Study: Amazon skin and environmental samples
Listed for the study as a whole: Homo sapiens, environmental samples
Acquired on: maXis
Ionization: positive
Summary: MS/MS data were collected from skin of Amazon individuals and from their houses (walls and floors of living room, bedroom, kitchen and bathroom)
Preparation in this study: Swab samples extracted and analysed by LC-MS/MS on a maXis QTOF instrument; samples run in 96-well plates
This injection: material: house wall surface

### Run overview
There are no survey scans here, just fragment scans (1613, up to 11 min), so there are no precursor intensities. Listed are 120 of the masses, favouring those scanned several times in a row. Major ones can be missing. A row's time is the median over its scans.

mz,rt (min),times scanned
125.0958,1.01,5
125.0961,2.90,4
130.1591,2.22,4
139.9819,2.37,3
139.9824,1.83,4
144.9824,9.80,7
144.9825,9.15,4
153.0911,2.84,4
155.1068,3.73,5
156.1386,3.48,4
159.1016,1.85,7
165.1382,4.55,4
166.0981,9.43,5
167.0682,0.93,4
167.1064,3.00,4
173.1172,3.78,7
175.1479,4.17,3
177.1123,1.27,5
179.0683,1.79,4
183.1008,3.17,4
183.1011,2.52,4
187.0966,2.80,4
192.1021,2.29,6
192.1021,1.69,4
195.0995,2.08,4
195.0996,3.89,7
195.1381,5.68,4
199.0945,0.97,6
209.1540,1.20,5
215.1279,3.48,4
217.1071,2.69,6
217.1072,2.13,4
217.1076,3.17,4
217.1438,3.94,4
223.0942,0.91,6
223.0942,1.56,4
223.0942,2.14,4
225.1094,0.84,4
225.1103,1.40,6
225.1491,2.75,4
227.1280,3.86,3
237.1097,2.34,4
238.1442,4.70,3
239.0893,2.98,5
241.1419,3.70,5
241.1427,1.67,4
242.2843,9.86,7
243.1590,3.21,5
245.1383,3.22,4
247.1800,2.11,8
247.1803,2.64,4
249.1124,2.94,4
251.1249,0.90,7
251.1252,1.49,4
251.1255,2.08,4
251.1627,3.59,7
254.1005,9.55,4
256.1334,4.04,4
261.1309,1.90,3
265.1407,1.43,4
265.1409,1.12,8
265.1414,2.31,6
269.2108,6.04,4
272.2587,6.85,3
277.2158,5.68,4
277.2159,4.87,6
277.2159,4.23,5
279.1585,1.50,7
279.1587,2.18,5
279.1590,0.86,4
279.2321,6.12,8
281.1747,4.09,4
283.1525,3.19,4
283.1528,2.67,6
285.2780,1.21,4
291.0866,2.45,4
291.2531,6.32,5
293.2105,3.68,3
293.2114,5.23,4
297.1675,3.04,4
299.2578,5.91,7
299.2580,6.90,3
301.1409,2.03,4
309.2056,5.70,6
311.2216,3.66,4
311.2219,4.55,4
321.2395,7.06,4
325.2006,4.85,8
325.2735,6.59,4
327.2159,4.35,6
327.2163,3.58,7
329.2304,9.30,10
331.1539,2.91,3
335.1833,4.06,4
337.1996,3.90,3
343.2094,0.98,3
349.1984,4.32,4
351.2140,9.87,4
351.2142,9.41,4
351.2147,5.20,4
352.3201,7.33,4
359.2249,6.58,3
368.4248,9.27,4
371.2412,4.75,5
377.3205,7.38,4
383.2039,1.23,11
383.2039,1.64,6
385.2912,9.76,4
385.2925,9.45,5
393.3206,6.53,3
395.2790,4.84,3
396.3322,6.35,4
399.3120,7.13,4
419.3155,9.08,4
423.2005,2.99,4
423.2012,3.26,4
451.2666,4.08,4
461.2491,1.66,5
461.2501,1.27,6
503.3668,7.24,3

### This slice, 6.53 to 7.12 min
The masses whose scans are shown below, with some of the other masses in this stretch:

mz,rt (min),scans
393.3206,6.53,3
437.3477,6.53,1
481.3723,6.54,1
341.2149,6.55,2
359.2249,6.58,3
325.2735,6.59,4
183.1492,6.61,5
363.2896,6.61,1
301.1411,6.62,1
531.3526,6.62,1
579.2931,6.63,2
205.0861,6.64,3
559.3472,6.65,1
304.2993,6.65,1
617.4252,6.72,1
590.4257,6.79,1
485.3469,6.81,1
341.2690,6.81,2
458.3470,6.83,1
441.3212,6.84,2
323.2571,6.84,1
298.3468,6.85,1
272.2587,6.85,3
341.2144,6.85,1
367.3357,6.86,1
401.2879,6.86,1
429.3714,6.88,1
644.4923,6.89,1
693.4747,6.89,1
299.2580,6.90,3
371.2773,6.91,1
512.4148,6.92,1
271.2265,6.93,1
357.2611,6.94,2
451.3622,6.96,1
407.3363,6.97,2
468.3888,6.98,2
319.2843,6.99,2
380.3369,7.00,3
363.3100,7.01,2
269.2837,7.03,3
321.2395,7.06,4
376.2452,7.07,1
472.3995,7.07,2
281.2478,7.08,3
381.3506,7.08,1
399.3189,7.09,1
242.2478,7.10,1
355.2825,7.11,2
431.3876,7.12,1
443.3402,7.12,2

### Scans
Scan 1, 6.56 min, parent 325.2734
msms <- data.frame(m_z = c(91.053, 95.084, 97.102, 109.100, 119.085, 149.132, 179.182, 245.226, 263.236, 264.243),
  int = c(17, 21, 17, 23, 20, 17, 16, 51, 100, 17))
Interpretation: Likely the lipid FA 18:2 ester of ethylene glycol (C20H36O3, [M+H]+).
Peak assignments:
97.102: C7H13+
109.100: C8H13+
119.085: C9H11+
149.132: C11H17+
245.226: C18H29+
263.236: C18H31O+

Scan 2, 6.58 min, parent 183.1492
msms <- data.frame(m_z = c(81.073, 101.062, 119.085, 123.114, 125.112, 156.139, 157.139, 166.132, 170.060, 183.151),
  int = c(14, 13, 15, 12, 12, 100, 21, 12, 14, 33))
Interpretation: Tentative composition C10H19N2O+. This scan alone may not settle the call.

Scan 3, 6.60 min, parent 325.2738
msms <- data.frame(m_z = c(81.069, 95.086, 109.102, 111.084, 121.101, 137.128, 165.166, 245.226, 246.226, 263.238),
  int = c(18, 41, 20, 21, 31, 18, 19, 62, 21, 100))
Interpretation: Likely the lipid FA 18:2 ester of ethylene glycol (C20H36O3, [M+H]+).
Peak assignments:
81.069: C6H9+
95.086: C7H11+
109.102: C8H13+
121.101: C9H13+
245.226: C18H29+
263.238: C18H31O+

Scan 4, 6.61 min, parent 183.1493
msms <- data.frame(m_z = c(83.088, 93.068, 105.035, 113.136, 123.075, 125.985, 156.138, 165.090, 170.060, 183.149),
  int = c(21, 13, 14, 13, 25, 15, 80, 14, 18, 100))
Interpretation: Tentative composition C10H19N2O+.

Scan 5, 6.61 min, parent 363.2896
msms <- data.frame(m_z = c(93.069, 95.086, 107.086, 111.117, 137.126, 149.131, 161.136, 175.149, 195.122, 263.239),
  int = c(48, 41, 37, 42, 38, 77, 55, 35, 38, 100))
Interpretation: The ion is C23H39O3+.

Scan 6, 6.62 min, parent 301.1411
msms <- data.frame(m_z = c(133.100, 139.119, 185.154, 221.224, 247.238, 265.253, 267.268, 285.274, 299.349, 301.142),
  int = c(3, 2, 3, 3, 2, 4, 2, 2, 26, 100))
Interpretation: Tentative composition C16H22NaO4+. Another ion of the same compound would help confirm this.

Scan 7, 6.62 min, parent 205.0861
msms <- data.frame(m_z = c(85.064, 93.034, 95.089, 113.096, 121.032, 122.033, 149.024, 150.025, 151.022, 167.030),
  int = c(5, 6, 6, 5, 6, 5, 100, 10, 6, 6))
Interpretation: Likely formula C12H12O3 ([M+H]+, ion C12H13O3+). Likely class: Benzene and substituted derivatives.
Peak assignments:
85.064: C5H9O+
93.034: C6H5O+
149.024: C8H5O3+

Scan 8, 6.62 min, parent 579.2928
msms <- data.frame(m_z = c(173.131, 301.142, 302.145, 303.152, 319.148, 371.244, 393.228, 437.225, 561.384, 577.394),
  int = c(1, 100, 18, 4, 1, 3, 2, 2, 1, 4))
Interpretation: Tentative composition C32H44NaO8+. This scan alone may not settle the call.

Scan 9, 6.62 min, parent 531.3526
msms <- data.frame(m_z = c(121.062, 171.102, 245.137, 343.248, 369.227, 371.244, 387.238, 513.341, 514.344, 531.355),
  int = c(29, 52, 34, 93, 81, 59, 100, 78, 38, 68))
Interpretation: Neutral losses: H2O to 513.341. Small ions: 171.102 C9H15O3+.

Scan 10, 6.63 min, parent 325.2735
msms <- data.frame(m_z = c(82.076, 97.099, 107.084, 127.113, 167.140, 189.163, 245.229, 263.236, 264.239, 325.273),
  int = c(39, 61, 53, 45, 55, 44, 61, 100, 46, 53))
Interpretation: Tentative composition C20H37O3+. Some main peaks are unassigned, so the spectrum may be mixed.

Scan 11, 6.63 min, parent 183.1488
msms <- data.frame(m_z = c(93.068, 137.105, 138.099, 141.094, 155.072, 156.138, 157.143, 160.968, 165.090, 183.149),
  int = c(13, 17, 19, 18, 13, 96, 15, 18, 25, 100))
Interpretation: Tentative composition C10H19N2O+. This spectrum alone may not be enough to confirm it.

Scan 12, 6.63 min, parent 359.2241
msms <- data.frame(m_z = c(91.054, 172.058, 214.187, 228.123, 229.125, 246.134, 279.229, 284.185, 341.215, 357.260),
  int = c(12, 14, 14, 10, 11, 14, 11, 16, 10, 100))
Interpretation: Tentative composition C22H31O4+. This scan alone may not settle the call. Some main peaks are unassigned, so the spectrum may be mixed.

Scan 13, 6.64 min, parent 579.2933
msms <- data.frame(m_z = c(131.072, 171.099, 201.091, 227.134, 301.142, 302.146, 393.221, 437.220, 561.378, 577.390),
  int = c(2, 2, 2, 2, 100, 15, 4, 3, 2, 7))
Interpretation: Tentative composition C32H44NaO8+.

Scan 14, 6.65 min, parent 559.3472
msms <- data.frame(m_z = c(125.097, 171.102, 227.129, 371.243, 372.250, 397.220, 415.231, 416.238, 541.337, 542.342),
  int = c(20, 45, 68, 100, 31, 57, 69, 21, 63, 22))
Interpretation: Tentative composition C29H51O10+.
Peak assignments:
125.097: C8H13O+
171.102: C9H15O3+
227.129: C12H19O4+
371.243: C20H35O6+
397.220: C21H33O7+
415.231: C21H35O8+
541.337: C29H49O9+

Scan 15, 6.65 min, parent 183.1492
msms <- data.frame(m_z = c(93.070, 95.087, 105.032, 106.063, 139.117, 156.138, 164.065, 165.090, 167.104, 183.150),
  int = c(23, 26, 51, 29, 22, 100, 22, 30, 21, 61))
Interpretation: Tentative composition C10H19N2O+. This spectrum alone may not be enough to confirm it.

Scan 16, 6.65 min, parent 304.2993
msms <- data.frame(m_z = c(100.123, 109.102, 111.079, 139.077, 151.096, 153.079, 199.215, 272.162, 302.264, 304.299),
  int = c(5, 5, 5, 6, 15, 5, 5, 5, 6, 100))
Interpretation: Tentative composition C21H38N+. This scan alone may not settle the call.

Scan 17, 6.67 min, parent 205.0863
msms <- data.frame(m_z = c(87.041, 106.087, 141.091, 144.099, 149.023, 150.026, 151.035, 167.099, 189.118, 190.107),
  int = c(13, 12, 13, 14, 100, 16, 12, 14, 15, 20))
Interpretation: Tentative composition C12H13O3+.

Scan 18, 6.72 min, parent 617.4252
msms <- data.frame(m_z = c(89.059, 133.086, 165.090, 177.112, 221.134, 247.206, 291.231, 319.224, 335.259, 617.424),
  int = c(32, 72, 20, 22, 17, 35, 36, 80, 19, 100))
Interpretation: Tentative composition C33H61O10+. Another ion of the same compound would help confirm this.
Peak assignments:
89.059: C4H9O2+
133.086: C6H13O3+
165.090: C10H13O2+
177.112: C8H17O4+
247.206: C17H27O+
291.231: C19H31O2+
335.259: C21H35O3+
617.424: C33H61O10+ precursor

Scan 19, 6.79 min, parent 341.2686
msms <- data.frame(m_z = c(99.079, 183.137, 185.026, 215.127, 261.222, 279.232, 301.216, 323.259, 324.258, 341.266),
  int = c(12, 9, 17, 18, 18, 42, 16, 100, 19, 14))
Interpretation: The ion is C20H37O4+.
Peak assignments:
183.137: C11H19O2+
215.127: C11H19O4+
261.222: C18H29O+
279.232: C18H31O2+
323.259: C20H35O3+
341.266: C20H37O4+ precursor

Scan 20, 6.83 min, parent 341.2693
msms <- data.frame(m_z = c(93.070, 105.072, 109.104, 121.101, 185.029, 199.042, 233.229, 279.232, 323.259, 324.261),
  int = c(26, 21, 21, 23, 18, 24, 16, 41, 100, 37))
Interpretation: The ion is C20H37O4+.

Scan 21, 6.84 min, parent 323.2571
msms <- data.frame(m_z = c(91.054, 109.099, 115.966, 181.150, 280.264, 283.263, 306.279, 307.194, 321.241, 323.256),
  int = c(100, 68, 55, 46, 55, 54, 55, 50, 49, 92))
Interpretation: Tentative composition C20H35O3+. Another ion of the same compound would help confirm this. Some main peaks are unassigned, so the spectrum may be mixed.

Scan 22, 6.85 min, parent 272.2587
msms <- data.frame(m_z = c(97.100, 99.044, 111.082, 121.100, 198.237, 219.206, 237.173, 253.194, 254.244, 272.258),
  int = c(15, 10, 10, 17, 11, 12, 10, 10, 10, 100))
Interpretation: The ion is C16H34NO2+.

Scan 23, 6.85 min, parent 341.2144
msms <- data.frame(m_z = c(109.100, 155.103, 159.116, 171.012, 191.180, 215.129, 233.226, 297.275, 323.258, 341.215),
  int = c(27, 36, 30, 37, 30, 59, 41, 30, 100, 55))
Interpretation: Unknown.

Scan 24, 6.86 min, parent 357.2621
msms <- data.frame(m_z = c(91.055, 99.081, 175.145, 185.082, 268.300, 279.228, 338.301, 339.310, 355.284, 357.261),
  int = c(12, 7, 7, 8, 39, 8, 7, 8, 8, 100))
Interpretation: Small ions: 99.081 C6H11O+, 91.055 C7H7+. Possible markers: 91.055 (benzyl or tropylium).

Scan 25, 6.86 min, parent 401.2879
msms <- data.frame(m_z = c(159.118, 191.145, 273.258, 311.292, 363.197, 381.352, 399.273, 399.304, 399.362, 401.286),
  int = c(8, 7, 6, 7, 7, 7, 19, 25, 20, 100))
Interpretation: No confident match or formula.

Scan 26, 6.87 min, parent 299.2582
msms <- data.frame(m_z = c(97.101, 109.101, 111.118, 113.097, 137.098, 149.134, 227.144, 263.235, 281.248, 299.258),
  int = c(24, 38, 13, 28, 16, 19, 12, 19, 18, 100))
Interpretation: Likely formula C18H34O3 ([M+H]+, ion C18H35O3+).

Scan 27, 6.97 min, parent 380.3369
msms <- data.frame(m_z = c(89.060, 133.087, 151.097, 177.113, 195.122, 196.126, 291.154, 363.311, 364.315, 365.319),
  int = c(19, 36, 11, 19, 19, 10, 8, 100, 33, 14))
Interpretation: Likely 3,6,9,12-Tetraoxatetracosan-1-ol, CCCCCCCCCCCCOCCOCCOCCOCCO or a close isomer (C20H42O5, [M+NH4]+).
Peak assignments:
151.097: C6H15O4+
195.122: C8H19O5+
363.311: C20H43O5+

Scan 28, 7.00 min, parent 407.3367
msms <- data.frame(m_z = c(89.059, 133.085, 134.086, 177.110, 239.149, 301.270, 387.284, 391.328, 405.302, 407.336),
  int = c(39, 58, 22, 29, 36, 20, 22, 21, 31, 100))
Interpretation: [M+H]+ of C22H46O6; a weak lead is Laureth-5, CCCCCCCCCCCCOCCOCCOCCOCCOCCO or something close to it. Some main peaks are unassigned, so the spectrum may be mixed.

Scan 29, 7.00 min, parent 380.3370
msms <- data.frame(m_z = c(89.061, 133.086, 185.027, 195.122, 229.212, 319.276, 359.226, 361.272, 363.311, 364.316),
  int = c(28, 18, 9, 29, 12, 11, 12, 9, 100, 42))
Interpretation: Likely 3,6,9,12-Tetraoxatetracosan-1-ol, CCCCCCCCCCCCOCCOCCOCCOCCO or a close isomer (C20H42O5, [M+NH4]+).
Peak assignments:
195.122: C8H19O5+
363.311: C20H43O5+

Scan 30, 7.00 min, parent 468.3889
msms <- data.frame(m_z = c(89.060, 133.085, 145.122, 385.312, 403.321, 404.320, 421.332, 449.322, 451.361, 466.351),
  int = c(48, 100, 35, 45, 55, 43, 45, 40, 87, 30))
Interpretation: Neutral losses: NH3 to 451.361. Small ions: 89.060 C4H9O2+. Possible markers: 89.060 (polyethylene glycol unit).

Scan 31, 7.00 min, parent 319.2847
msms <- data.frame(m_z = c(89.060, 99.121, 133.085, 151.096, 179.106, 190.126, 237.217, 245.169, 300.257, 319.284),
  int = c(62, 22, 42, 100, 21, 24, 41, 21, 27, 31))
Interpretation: Likely formula C18H38O4 ([M+H]+, ion C18H39O4+). Some main peaks are unassigned, so the spectrum may be mixed.

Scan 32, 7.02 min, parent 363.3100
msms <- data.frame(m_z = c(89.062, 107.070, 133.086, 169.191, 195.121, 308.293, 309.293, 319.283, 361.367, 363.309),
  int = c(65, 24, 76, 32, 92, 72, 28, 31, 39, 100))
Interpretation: Comes out with scan 27, and the two masses fit one molecule, C20H42O5, as [M+NH4]+ there and [M+H]+ here. The ion is then C20H43O5+.

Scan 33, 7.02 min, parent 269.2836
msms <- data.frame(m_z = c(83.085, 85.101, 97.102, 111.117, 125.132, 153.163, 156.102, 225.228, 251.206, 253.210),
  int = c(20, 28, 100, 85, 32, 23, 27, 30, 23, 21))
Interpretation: The ion is C18H37O+.

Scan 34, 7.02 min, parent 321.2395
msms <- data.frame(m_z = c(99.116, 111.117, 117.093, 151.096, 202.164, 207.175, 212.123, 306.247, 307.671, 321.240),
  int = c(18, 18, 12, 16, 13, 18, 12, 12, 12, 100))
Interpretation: Tentative composition C18H34NaO3+. Another ion of the same compound would help confirm this.

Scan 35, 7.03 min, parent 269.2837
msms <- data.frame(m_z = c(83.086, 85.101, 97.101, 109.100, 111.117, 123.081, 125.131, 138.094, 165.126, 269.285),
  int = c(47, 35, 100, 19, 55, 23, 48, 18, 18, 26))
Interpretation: Tentative composition C18H37O+.

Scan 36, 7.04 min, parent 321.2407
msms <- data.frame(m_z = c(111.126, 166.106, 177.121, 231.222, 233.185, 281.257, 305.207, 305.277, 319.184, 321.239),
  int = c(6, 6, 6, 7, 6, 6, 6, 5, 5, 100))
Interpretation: The ion is C18H34NaO3+. Another ion of the same compound would help confirm this.

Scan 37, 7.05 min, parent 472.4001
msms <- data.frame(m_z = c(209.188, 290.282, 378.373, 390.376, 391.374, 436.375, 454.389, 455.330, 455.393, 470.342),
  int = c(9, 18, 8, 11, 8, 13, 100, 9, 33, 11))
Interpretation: Tentative composition C27H54NO5+. This scan alone may not settle the call.
Peak assignments:
378.373: C25H48NO+
454.389: C27H52NO4+

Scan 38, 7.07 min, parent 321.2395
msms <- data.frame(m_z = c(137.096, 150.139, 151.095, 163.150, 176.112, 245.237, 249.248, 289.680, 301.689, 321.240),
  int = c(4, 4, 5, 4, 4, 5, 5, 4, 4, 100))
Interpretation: The ion is C18H34NaO3+. Another ion of the same compound would help confirm this.

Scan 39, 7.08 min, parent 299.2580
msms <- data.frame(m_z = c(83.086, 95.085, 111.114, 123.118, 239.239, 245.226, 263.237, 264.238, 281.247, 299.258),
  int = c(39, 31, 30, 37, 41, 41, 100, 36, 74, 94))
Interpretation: The ion is C18H35O3+.

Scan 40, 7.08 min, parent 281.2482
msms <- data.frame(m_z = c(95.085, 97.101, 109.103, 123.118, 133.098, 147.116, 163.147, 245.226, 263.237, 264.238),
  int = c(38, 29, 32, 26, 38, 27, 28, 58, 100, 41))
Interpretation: The ion is C18H33O2+.

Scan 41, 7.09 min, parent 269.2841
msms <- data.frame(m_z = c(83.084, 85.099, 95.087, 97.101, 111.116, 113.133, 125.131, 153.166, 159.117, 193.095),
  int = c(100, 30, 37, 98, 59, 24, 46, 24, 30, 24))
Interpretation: The ion is C18H37O+. Some main peaks are unassigned, so the spectrum may be mixed.

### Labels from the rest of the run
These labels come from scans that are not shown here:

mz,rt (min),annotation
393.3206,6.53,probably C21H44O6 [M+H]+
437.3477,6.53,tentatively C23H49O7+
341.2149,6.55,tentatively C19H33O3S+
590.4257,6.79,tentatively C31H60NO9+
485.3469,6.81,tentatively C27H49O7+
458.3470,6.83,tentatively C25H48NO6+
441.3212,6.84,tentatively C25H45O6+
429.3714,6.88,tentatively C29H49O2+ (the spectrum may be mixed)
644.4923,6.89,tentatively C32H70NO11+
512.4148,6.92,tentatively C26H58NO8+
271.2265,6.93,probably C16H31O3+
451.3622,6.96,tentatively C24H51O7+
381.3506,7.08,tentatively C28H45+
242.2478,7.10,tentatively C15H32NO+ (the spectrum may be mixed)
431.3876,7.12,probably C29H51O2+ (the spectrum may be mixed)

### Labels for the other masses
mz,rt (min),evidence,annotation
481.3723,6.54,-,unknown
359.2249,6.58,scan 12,tentatively C22H31O4+ (the spectrum may be mixed)
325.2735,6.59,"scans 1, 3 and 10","likely FA 18:2 ester of ethylene glycol, C20H36O3 [M+H]+"
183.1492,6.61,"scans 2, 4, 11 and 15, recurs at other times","tentatively C10H19N2O+ (perhaps background, or a peak's tail)"
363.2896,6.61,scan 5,probably C23H39O3+
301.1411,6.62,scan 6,tentatively C16H22NaO4+
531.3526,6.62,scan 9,unknown
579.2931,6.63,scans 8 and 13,tentatively C32H44NaO8+
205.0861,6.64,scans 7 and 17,probably C12H12O3 [M+H]+
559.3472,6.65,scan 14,tentatively C29H51O10+
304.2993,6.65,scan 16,tentatively C21H38N+
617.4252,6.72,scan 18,tentatively C33H61O10+
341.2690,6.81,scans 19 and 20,C20H37O4+
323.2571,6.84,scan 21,tentatively C20H35O3+ (the spectrum may be mixed)
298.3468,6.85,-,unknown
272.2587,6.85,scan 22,probably C16H34NO2+
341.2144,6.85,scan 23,unknown
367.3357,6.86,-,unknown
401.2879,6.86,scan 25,unknown
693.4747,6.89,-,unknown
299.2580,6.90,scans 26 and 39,probably C18H34O3 [M+H]+
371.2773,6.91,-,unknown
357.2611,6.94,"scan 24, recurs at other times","unknown (perhaps background, or a peak's tail)"
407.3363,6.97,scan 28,"tentatively Laureth-5 or an isomer, C22H46O6 [M+H]+ (the spectrum may be mixed), usually a lab contaminant"
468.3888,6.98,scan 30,unknown
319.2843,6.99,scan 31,probably C18H38O4 [M+H]+ (the spectrum may be mixed)
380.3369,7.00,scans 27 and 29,"likely 3,6,9,12-Tetraoxatetracosan-1-ol or an isomer, C20H42O5 [M+NH4]+, usually a lab contaminant"
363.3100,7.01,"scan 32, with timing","probably [M+H]+ of the molecule that gives 380.3369 (likely 3,6,9,12-Tetraoxatetracosan-1-ol or an isomer), usually a lab contaminant"
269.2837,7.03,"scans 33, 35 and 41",probably C18H37O+
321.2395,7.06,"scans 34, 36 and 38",tentatively C18H34NaO3+
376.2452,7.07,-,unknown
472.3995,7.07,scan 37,tentatively C27H54NO5+
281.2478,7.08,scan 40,probably C18H33O2+
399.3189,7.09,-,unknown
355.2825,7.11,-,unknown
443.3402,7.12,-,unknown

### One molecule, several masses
- At 7.00 min, 2 masses probably come from one molecule, likely 3,6,9,12-Tetraoxatetracosan-1-ol or an isomer (C20H42O5), usually a lab contaminant: 380.3369 [M+NH4]+ and 363.3100 [M+H]+.